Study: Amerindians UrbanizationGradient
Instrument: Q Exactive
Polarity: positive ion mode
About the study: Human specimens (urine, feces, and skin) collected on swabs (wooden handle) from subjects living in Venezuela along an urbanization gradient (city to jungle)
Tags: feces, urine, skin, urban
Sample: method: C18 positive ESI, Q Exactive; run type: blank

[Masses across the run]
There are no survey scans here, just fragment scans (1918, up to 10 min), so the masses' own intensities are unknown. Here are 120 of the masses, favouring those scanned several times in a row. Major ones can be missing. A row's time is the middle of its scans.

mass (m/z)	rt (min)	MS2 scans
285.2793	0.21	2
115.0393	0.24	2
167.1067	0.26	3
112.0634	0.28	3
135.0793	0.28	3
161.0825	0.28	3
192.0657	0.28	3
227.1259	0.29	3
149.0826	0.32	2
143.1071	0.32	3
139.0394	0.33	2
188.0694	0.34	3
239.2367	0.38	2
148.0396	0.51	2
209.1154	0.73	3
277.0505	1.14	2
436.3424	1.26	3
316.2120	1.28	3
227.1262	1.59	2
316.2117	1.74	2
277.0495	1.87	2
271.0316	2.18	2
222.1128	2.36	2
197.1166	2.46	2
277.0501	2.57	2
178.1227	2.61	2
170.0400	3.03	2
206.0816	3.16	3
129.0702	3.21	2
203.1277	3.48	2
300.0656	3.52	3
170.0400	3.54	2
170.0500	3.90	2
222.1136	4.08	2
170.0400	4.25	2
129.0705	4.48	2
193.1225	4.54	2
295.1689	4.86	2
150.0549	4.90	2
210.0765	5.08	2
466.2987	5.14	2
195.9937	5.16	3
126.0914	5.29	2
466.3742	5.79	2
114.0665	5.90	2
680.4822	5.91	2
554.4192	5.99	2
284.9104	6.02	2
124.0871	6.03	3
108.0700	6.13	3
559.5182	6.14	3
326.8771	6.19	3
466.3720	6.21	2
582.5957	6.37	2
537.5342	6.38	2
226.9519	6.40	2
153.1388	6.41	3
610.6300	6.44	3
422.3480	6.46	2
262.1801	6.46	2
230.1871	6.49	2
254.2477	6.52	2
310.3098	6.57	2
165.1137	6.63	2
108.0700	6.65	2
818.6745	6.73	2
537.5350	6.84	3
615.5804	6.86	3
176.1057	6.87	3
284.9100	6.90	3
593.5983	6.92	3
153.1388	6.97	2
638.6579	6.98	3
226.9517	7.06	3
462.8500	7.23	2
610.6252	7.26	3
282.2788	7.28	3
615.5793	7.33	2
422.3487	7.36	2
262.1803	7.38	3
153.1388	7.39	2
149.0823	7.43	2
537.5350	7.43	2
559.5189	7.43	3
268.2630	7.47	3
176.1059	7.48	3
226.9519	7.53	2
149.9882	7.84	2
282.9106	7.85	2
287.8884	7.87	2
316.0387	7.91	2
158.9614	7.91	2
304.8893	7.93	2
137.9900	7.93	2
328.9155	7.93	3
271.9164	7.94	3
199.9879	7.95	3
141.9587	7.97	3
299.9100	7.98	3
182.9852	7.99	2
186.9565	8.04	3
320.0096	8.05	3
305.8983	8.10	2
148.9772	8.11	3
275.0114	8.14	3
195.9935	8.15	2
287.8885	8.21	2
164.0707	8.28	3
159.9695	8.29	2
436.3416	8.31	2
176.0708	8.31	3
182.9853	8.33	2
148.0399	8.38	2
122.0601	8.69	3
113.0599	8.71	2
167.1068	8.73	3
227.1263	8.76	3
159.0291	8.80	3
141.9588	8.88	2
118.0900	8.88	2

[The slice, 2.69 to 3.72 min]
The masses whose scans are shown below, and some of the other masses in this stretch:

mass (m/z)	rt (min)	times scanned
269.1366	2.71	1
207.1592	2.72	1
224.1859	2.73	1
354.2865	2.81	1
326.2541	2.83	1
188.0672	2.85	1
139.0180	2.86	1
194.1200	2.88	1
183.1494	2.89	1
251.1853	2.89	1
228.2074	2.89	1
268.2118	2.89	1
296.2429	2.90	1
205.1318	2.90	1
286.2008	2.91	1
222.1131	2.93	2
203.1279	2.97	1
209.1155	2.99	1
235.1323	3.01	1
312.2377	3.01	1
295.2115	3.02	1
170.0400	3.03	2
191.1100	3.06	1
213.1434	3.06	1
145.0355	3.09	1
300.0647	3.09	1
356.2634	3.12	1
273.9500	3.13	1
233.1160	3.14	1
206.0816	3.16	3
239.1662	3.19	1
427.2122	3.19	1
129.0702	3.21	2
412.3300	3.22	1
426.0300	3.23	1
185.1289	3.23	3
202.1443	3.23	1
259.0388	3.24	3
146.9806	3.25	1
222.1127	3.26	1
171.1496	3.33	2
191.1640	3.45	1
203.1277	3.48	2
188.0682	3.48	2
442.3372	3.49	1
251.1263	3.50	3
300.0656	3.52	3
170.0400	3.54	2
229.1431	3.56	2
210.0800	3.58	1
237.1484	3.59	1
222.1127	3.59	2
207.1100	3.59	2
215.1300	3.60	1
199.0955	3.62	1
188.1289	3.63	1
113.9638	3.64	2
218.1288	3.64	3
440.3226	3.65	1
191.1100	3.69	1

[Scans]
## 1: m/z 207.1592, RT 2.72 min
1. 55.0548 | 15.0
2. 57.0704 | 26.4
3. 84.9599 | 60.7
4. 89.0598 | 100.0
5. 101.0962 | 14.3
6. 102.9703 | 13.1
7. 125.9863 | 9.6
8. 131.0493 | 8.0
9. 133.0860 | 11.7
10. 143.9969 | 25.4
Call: Likely Triethylene glycol monobutyl ether, CCCCOCCOCCOCCO (C10H22O4, [M+H]+). (p = 0.85). Class: Organooxygen compounds.
Ranked candidates for C10H22O4 [M+H]+: Triethylene glycol monobutyl ether, CCCCOCCOCCOCCO: 0.85; something else: 0.15
Annotated peaks: 55.0548 = C4H7+; 57.0704 = C4H9+; 89.0598 = C4H9O2+; 101.0962 = C6H13O+; 133.0860 = C6H13O3+

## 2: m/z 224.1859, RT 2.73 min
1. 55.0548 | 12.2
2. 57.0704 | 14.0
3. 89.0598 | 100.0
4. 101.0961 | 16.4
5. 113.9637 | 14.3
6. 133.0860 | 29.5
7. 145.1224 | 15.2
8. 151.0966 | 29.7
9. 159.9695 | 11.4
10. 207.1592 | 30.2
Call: Elutes with scan 1, and the two masses fit one molecule, C10H22O4, as [M+H]+ there and [M+NH4]+ here. C10H22O4, seen as [M+NH4]+; assigned to Triethylene glycol monobutyl ether, CCCCOCCOCCOCCO. (p = 0.97). Class: Organooxygen compounds.
Ranked candidates for C10H22O4 [M+NH4]+: Triethylene glycol monobutyl ether, CCCCOCCOCCOCCO: 0.97; something else: 0.03
Annotated peaks: 55.0548 = C4H7+; 57.0704 = C4H9+; 89.0598 = C4H9O2+; 101.0961 = C6H13O+; 145.1224 = C8H17O2+; 151.0966 = C6H15O4+; 207.1592 = C10H23O4+

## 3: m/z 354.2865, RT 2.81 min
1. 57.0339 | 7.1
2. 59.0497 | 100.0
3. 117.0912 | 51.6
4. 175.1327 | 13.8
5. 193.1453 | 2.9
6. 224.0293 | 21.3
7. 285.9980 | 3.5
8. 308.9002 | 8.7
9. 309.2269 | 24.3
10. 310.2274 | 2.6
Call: Likely formula C17H36O6 ([M+NH4]+, ion C17H40NO6+). (p = 0.96). Class: Organooxygen compounds.
Ranked candidates for C17H36O6 [M+NH4]+: CCOCC(C)OCC(C)OCC(C)OCC(C)OCC(C)O: 0.46; CCOC(C)COC(C)COC(C)COC(C)COC(C)CO: 0.29; something else: 0.25
Annotated peaks: 57.0339 = C3H5O+; 59.0497 = C3H7O+; 117.0912 = C6H13O2+; 175.1327 = C9H19O3+; 309.2269 = C15H33O6+

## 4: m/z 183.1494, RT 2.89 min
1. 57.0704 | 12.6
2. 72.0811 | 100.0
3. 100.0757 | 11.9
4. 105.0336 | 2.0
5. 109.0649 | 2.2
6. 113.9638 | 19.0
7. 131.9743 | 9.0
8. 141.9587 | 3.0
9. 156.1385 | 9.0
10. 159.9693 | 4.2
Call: Composition C10H19N2O+; not identified further. (p = 1.00).
Annotated peaks: 57.0704 = C4H9+; 72.0811 = C4H10N+; 100.0757 = C5H10NO+; 156.1385 = C9H18NO+

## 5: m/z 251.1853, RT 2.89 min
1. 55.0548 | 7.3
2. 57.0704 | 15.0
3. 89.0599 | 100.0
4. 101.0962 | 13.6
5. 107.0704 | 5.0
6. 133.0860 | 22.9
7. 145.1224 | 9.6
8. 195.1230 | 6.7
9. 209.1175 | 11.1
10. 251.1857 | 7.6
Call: [M+H]+, C12H26O5, CCCCOCCOCCOCCOCCO, Tetraethyleneglycol monobutyl ether [level 2].
Annotated peaks: 55.0548 = C4H7+; 57.0704 = C4H9+; 89.0599 = C4H9O2+; 101.0962 = C6H13O+; 107.0704 = C4H11O3+; 133.0860 = C6H13O3+; 145.1224 = C8H17O2+; 195.1230 = C8H19O5+; 251.1857 = precursor

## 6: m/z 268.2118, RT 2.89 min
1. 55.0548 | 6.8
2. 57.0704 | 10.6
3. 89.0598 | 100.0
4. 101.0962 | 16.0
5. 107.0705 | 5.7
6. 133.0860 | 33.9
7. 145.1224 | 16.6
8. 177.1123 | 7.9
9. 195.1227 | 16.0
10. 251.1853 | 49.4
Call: Elutes with scan 5, and the two masses fit one molecule, C12H26O5, as [M+H]+ there and [M+NH4]+ here. C12H26O5, seen as [M+NH4]+; assigned to Tetraethyleneglycol monobutyl ether, CCCCOCCOCCOCCOCCO. (p = 0.91). Class: Organooxygen compounds.
Ranked candidates for C12H26O5 [M+NH4]+: Tetraethyleneglycol monobutyl ether, CCCCOCCOCCOCCOCCO: 0.91; something else: 0.09
Annotated peaks: 55.0548 = C4H7+; 57.0704 = C4H9+; 89.0598 = C4H9O2+; 101.0962 = C6H13O+; 107.0705 = C4H11O3+; 133.0860 = C6H13O3+; 145.1224 = C8H17O2+; 195.1227 = C8H19O5+; 251.1853 = C12H27O5+

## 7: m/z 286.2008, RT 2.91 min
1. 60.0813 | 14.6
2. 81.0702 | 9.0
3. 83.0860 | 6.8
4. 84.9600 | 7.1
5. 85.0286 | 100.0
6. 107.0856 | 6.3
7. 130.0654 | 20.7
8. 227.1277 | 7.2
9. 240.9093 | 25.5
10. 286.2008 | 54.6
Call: [M+H]+ of CAR 8:1, C15H27NO4 (rule-based lipid annotation). The chain is known only by its carbons and double bonds.
Annotated peaks: 60.0813 = C3H10N+; 81.0702 = C6H9+; 83.0860 = C6H11+; 85.0286 = C4H5O2+; 107.0856 = C8H11+; 130.0654 = C9H8N+; 227.1277 = C12H19O4+; 286.2008 = precursor

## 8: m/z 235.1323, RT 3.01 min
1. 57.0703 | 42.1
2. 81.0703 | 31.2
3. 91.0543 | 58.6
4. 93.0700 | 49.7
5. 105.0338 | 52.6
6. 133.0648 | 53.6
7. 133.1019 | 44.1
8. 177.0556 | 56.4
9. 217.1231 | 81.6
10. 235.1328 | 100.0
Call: Composition C14H19O3+; not identified further. (p = 0.98).
Annotated peaks: 57.0703 = C4H9+; 81.0703 = C6H9+; 91.0543 = C7H7+; 93.0700 = C7H9+; 105.0338 = C7H5O+; 133.0648 = C9H9O+; 133.1019 = C10H13+; 177.0556 = C10H9O3+; 217.1231 = C14H17O2+; 235.1328 = precursor

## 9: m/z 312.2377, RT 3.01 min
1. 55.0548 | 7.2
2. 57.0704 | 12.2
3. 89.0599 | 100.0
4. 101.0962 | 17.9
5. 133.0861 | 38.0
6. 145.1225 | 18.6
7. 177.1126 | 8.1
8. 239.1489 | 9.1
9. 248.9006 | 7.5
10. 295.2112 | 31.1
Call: Likely 2-[2-[2-[2-(2-butoxyethoxy)ethoxy]ethoxy]ethoxy]ethanol, CCCCOCCOCCOCCOCCOCCO (C14H30O6, [M+NH4]+). (p = 0.74). Class: Organooxygen compounds.
Ranked candidates for C14H30O6 [M+NH4]+: 2-[2-[2-[2-(2-butoxyethoxy)ethoxy]ethoxy]ethoxy]ethanol, CCCCOCCOCCOCCOCCOCCO: 0.74; something else: 0.26
Annotated peaks: 55.0548 = C4H7+; 57.0704 = C4H9+; 89.0599 = C4H9O2+; 101.0962 = C6H13O+; 133.0861 = C6H13O3+; 145.1225 = C8H17O2+; 239.1489 = C10H23O6+; 295.2112 = C14H31O6+

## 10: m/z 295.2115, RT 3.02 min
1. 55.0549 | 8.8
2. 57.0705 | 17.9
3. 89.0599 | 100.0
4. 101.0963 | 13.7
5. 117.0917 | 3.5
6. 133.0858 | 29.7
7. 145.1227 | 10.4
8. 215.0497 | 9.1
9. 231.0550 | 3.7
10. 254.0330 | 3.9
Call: Elutes with scan 9, and the two masses fit one molecule, C14H30O6, as [M+NH4]+ there and [M+H]+ here. So this ion is probably C14H31O6+.
Annotated peaks: 55.0549 = C4H7+; 57.0705 = C4H9+; 89.0599 = C4H9O2+; 101.0963 = C6H13O+; 133.0858 = C6H13O3+; 145.1227 = C8H17O2+

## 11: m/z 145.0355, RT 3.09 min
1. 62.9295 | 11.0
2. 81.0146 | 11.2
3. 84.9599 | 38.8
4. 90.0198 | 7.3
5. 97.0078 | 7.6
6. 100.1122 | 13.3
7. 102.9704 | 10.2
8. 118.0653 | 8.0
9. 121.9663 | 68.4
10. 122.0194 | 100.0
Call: Unassigned.

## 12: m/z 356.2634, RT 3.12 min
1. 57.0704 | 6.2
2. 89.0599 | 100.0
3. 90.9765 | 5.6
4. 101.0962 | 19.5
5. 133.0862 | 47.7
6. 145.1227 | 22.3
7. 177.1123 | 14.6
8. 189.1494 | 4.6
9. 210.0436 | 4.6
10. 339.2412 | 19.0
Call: Tentatively CCCCOCCOCCOCCOCCOCCOCCO (C16H34O7, [M+NH4]+). (p = 0.69). Class: Organooxygen compounds.
Ranked candidates for C16H34O7 [M+NH4]+: CCCCOCCOCCOCCOCCOCCOCCO: 0.69; CC(C)COCCOCCOCCOCCOCCOCCO: 0.03; something else: 0.28
Annotated peaks: 57.0704 = C4H9+; 89.0599 = C4H9O2+; 101.0962 = C6H13O+; 133.0862 = C6H13O3+; 145.1227 = C8H17O2+; 177.1123 = C8H17O4+; 189.1494 = C10H21O3+

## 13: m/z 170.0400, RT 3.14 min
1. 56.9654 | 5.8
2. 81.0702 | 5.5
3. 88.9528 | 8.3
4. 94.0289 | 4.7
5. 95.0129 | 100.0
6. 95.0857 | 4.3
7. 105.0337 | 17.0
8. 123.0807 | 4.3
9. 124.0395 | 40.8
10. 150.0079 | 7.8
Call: Fragments with one fitting formula: 95.0129 C5H3O2+.

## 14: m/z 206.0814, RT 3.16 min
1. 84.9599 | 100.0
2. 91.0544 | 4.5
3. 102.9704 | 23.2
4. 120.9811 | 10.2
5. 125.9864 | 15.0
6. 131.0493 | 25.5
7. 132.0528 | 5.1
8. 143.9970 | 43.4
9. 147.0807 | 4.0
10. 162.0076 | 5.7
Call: Composition C11H12NO3+; not identified further. Much of the strong signal is not assigned to this ion.

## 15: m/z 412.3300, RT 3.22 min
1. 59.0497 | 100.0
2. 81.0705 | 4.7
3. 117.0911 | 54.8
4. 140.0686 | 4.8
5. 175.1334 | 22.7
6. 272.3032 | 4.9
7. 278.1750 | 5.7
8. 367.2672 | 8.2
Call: Likely formula C20H42O7 ([M+NH4]+, ion C20H46NO7+). (p = 0.96). Class: Organooxygen compounds.
Ranked candidates for C20H42O7 [M+NH4]+: CCOC(C)COC(C)COC(C)COC(C)COC(C)COC(C)CO: 0.46; CCOCC(C)OCC(C)OCC(C)OCC(C)OCC(C)OCC(C)O: 0.27; something else: 0.27
Annotated peaks: 59.0497 = C3H7O+; 81.0705 = C6H9+; 117.0911 = C6H13O2+; 175.1334 = C9H19O3+

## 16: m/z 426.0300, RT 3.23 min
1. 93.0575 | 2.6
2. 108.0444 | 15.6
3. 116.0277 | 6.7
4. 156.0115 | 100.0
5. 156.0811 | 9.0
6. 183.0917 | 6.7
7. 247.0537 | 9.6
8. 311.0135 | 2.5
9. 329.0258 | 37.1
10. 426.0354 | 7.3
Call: Fragments with one fitting formula: 156.0811 C11H10N+, 108.0444 C6H6NO+.

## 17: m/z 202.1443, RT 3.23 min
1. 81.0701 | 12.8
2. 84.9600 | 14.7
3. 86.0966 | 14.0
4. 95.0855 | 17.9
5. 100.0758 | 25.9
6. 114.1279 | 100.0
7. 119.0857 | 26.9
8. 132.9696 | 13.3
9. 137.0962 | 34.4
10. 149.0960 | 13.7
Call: Likely formula C10H19NO3 ([M+H]+, ion C10H20NO3+). (p = 0.98). Class: Carboxylic acids and derivatives.
Ranked candidates for C10H19NO3 [M+H]+: N-Acetylaminooctanoic acid, CCCCCCC(NC(C)=O)C(=O)O: 0.44; something else: 0.56
Annotated peaks: 81.0701 = C6H9+; 86.0966 = C5H12N+; 95.0855 = C7H11+; 100.0758 = C5H10NO+; 114.1279 = C7H16N+; 119.0857 = C9H11+; 137.0962 = C9H13O+; 149.0960 = C10H13O+

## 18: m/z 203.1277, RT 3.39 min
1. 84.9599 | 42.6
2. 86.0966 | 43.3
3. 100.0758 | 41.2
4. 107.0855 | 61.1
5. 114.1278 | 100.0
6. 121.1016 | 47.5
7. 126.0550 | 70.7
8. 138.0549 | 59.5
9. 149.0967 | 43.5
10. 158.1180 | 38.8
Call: Losses from the precursor: 3 H2O to 149.0967. Fragments with one fitting formula: 158.1180 C8H16NO2+, 86.0966 C5H12N+. Possible markers: 86.0966 (leucine or isoleucine immonium).

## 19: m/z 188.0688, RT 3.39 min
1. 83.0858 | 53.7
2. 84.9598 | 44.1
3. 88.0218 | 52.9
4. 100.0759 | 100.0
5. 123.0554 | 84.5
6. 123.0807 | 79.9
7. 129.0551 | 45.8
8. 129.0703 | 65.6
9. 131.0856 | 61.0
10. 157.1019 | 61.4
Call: Ion formula probably C9H11NNaO2+.

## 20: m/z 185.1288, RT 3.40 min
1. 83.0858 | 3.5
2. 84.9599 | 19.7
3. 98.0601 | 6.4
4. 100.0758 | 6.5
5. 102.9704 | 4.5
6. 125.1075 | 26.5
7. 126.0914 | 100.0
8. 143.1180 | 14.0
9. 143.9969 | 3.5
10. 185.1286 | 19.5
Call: Tentatively N-[3-(2-oxopyrrolidin-1-yl)propyl]acetamide, CC(=O)NCCCN1CCCC1=O (C9H16N2O2, [M+H]+). (p = 0.50).
Ranked candidates for C9H16N2O2 [M+H]+: N-[3-(2-oxopyrrolidin-1-yl)propyl]acetamide, CC(=O)NCCCN1CCCC1=O: 0.50; something else: 0.50
Annotated peaks: 98.0601 = C5H8NO+; 100.0758 = C5H10NO+; 125.1075 = C7H13N2+; 126.0914 = C7H12NO+; 143.1180 = C7H15N2O+; 185.1286 = precursor

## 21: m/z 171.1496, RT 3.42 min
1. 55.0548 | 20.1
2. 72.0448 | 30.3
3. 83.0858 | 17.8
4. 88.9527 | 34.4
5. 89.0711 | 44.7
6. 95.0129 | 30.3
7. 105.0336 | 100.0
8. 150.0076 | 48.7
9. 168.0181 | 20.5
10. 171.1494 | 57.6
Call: Ion formula probably C9H19N2O+. A better scan would help confirm this. Much of the strong signal is not assigned to this ion.

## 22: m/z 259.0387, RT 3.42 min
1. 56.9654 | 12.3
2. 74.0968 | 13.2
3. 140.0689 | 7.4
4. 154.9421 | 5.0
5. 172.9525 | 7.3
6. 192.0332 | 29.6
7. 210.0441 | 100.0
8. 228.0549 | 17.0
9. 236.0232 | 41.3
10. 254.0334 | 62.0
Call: Reads as metal adduct ion. (p = 0.66)

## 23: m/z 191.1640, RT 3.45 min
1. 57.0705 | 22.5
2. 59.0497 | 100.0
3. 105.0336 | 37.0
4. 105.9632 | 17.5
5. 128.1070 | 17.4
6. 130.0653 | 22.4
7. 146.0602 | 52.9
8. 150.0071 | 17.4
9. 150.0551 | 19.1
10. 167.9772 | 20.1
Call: Likely formula C10H22O3 ([M+H]+, ion C10H23O3+). Much of the strong signal is not assigned to this ion.

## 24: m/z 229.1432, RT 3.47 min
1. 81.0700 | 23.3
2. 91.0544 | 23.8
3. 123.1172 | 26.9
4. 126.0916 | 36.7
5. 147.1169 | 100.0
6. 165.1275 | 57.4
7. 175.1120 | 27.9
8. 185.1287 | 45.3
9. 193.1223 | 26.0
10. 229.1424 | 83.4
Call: A weak lead: FA 12:2;O2, C12H20O4, [M+H]+. (p = 0.53).
Annotated peaks: 81.0700 = C6H9+; 91.0544 = C7H7+; 123.1172 = C9H15+; 147.1169 = C11H15+; 165.1275 = C11H17O+; 175.1120 = C12H15O+; 193.1223 = C12H17O2+; 229.1424 = precursor

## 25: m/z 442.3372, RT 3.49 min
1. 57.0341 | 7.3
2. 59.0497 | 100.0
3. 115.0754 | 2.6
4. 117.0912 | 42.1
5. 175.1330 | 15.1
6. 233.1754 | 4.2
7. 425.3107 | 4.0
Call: Likely PPG (7), CC(O)COC(C)COC(C)COC(C)COC(C)COC(C)COC(C)CO (C21H44O8, [M+NH4]+). (p = 0.86). Class: Organooxygen compounds.
Ranked candidates for C21H44O8 [M+NH4]+: PPG (7), CC(O)COC(C)COC(C)COC(C)COC(C)COC(C)COC(C)CO: 0.86; CC(O)COCC(C)OCC(C)OCC(C)OCC(C)OCC(C)OCC(C)O: 0.03; something else: 0.11
Annotated peaks: 57.0341 = C3H5O+; 59.0497 = C3H7O+; 117.0912 = C6H13O2+; 175.1330 = C9H19O3+; 233.1754 = C12H25O4+; 425.3107 = C21H45O8+

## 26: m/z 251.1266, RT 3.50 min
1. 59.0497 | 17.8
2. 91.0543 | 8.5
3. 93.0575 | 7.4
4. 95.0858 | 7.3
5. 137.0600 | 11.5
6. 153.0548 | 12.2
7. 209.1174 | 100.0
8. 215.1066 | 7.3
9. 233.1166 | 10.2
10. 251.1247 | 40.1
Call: Likely magnesium adduct ion: MgC14H17N3+. (p = 0.52)

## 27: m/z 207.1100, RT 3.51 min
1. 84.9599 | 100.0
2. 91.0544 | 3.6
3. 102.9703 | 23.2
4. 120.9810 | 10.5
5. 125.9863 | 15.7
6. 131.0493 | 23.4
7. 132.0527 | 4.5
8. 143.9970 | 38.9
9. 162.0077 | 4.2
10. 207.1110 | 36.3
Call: Ion formula probably C9H16N2NaO2+. Another ion of the same compound would help confirm this. Much of the strong signal is not assigned to this ion.

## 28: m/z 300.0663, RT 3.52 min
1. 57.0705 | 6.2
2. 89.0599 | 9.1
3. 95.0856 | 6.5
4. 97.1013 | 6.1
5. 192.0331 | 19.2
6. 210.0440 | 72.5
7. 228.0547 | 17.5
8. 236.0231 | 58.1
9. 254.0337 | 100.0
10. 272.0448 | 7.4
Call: Fragments with one fitting formula: 97.1013 C7H13+, 95.0856 C7H11+, 89.0599 C4H9O2+, 57.0705 C4H9+.

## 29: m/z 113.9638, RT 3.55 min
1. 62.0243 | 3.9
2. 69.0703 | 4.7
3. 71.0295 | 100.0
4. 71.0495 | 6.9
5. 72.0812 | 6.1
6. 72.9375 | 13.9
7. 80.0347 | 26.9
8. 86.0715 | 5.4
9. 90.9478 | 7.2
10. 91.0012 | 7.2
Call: Unknown.

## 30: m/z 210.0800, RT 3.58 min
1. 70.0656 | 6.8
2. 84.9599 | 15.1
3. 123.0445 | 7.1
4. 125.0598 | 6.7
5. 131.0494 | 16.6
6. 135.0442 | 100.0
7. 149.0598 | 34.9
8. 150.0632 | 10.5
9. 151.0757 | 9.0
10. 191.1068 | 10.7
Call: Fragments with one fitting formula: 70.0656 C4H8N+.

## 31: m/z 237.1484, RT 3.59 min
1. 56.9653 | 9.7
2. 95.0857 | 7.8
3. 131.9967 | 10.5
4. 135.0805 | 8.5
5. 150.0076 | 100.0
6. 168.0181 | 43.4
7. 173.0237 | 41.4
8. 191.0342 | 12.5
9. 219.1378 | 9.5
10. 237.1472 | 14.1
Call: Composition C14H21O3+; not identified further. A better scan would help confirm this. Much of the strong signal is not assigned to this ion.

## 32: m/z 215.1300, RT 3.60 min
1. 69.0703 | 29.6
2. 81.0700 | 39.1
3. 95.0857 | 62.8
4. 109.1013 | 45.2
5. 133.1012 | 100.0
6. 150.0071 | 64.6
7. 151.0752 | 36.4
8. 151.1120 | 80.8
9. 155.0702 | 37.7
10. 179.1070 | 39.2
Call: Fragments with one fitting formula: 151.1120 C10H15O+, 109.1013 C8H13+, 95.0857 C7H11+, 81.0700 C6H9+, 69.0703 C5H9+.

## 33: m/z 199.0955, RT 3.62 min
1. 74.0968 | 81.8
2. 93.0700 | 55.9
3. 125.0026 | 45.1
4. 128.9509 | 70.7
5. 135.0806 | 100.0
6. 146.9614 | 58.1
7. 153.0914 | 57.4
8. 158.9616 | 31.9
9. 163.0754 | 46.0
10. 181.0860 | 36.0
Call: Losses from the precursor: H2O to 181.0860, 2 H2O to 163.0754, CH2O2 + H2O to 135.0806. Fragments with one fitting formula: 135.0806 C9H11O+, 93.0700 C7H9+.

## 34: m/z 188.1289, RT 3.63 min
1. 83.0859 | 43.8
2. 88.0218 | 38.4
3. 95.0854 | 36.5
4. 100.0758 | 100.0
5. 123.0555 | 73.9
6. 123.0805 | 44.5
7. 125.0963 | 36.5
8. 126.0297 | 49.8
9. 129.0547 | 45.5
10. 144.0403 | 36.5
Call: Ion formula probably C9H18NO3+.

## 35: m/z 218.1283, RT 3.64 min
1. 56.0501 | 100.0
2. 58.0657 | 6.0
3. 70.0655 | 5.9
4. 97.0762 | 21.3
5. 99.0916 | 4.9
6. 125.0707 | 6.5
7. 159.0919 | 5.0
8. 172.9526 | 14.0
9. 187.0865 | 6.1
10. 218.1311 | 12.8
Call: Likely Noramidopyrine, CNc1c(C)n(C)n(-c2ccccc2)c1=O (C12H15N3O, [M+H]+). (p = 0.89). Class: Azoles.
Ranked candidates for C12H15N3O [M+H]+: Noramidopyrine, CNc1c(C)n(C)n(-c2ccccc2)c1=O: 0.89; something else: 0.11
Annotated peaks: 56.0501 = C3H6N+; 58.0657 = C3H8N+; 70.0655 = C4H8N+; 97.0762 = C5H9N2+; 99.0916 = C5H11N2+; 125.0707 = C6H9N2O+; 159.0919 = C10H11N2+; 187.0865 = C11H11N2O+; 218.1311 = precursor

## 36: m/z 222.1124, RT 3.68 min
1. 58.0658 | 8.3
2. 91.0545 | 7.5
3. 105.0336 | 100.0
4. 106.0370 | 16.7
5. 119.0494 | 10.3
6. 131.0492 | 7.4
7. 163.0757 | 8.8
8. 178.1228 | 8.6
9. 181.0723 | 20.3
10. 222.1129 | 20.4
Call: Composition C12H16NO3+; not identified further. A better scan would help confirm this. (p = 0.92).
Ranked candidates for C12H16NO3 [M]+: C[N+](C)(C)CC(=O)c1ccc(C(=O)O)cc1 (in silico): 0.08; C[N+](C)(C)C(C(=O)O)C(=O)c1ccccc1 (in silico): 0.08; something else: 0.84
Annotated peaks: 58.0658 = C3H8N+; 91.0545 = C7H7+; 105.0336 = C7H5O+; 119.0494 = C8H7O+; 131.0492 = C9H7O+; 163.0757 = C10H11O2+; 178.1228 = C11H16NO+; 222.1129 = precursor

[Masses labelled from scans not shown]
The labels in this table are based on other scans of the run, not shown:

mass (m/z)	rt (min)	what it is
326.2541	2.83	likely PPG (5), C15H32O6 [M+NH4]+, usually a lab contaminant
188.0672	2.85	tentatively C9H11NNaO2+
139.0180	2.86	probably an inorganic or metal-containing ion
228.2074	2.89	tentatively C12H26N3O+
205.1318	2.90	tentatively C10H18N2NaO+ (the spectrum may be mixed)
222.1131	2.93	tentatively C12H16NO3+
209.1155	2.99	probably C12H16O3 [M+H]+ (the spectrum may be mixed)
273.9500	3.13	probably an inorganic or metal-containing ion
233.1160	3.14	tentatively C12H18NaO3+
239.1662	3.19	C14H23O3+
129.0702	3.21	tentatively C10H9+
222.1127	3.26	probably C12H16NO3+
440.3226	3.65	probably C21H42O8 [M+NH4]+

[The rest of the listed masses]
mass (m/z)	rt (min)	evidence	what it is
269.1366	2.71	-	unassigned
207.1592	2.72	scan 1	likely Triethylene glycol monobutyl ether, C10H22O4 [M+H]+, usually a lab contaminant
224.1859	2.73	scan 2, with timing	probably [M+NH4]+ of the molecule that gives 207.1592 (likely Triethylene glycol monobutyl ether), usually a lab contaminant
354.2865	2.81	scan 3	probably C17H36O6 [M+NH4]+
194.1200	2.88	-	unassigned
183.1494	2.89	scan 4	C10H19N2O+
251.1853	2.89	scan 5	putatively Tetraethyleneglycol monobutyl ether, C12H26O5 [M+H]+, usually a lab contaminant
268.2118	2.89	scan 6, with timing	probably [M+NH4]+ of the molecule that gives 251.1853 (putatively Tetraethyleneglycol monobutyl ether), usually a lab contaminant
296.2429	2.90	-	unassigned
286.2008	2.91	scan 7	CAR 8:1, C15H27NO4 [M+H]+
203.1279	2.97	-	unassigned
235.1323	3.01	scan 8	C14H19O3+
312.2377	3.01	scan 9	likely 2-[2-[2-[2-(2-butoxyethoxy)ethoxy]ethoxy]ethoxy]ethanol, C14H30O6 [M+NH4]+, usually a lab contaminant
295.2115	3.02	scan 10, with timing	probably [M+H]+ of the molecule that gives 312.2377 (C14H30O6), usually a lab contaminant
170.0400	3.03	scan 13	unassigned
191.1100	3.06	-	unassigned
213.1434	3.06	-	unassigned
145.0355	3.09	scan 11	unassigned
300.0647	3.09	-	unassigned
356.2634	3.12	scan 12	tentatively CCCCOCCOCCOCCOCCOCCOCCO, C16H34O7 [M+NH4]+, usually a lab contaminant
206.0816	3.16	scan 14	probably C11H12NO3+ (the spectrum may be mixed)
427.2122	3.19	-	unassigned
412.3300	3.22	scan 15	probably C20H42O7 [M+NH4]+
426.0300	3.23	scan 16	unassigned
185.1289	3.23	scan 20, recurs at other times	tentatively N-[3-(2-oxopyrrolidin-1-yl)propyl]acetamide, C9H16N2O2 [M+H]+ (perhaps background, or a peak's tail)
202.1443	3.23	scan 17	probably C10H19NO3 [M+H]+
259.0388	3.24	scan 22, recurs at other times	probably a metal adduct ion (perhaps background, or a peak's tail)
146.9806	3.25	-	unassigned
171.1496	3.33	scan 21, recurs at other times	tentatively C9H19N2O+ (the spectrum may be mixed) (perhaps background, or a peak's tail)
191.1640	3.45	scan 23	probably C10H22O3 [M+H]+ (the spectrum may be mixed)
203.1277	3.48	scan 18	unassigned
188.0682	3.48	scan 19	tentatively C9H11NNaO2+
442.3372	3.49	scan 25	likely PPG (7), C21H44O8 [M+NH4]+, usually a lab contaminant
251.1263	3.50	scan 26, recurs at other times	probably a magnesium adduct ion (perhaps background, or a peak's tail)
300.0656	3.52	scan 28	unassigned
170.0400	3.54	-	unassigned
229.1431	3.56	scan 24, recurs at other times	tentatively FA 12:2;O2, C12H20O4 [M+H]+ (perhaps background, or a peak's tail)
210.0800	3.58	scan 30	unassigned
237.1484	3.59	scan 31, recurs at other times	probably C14H21O3+ (the spectrum may be mixed) (perhaps background, or a peak's tail)
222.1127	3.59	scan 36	probably C12H16NO3+
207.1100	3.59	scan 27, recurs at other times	tentatively C9H16N2NaO2+ (the spectrum may be mixed) (perhaps background, or a peak's tail)
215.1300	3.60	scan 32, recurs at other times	unassigned (perhaps background, or a peak's tail)
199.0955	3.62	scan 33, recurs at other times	unassigned (perhaps background, or a peak's tail)
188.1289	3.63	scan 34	tentatively C9H18NO3+
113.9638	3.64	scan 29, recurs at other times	unassigned (perhaps background, or a peak's tail)
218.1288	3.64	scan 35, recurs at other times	likely Noramidopyrine, C12H15N3O [M+H]+ (perhaps background, or a peak's tail)
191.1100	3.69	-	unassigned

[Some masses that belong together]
- At 2.72 min, 2 masses probably come from one molecule, likely Triethylene glycol monobutyl ether (C10H22O4), usually a lab contaminant: 207.1592 [M+H]+ and 224.1859 [M+NH4]+.
- At 2.89 min, 2 masses probably come from one molecule, putatively Tetraethyleneglycol monobutyl ether (C12H26O5), usually a lab contaminant: 251.1853 [M+H]+ and 268.2118 [M+NH4]+.
- At 3.01 min, 2 masses probably come from one molecule, likely 2-[2-[2-[2-(2-butoxyethoxy)ethoxy]ethoxy]ethoxy]ethanol (C14H30O6), usually a lab contaminant: 312.2377 [M+NH4]+ and 295.2115 [M+H]+.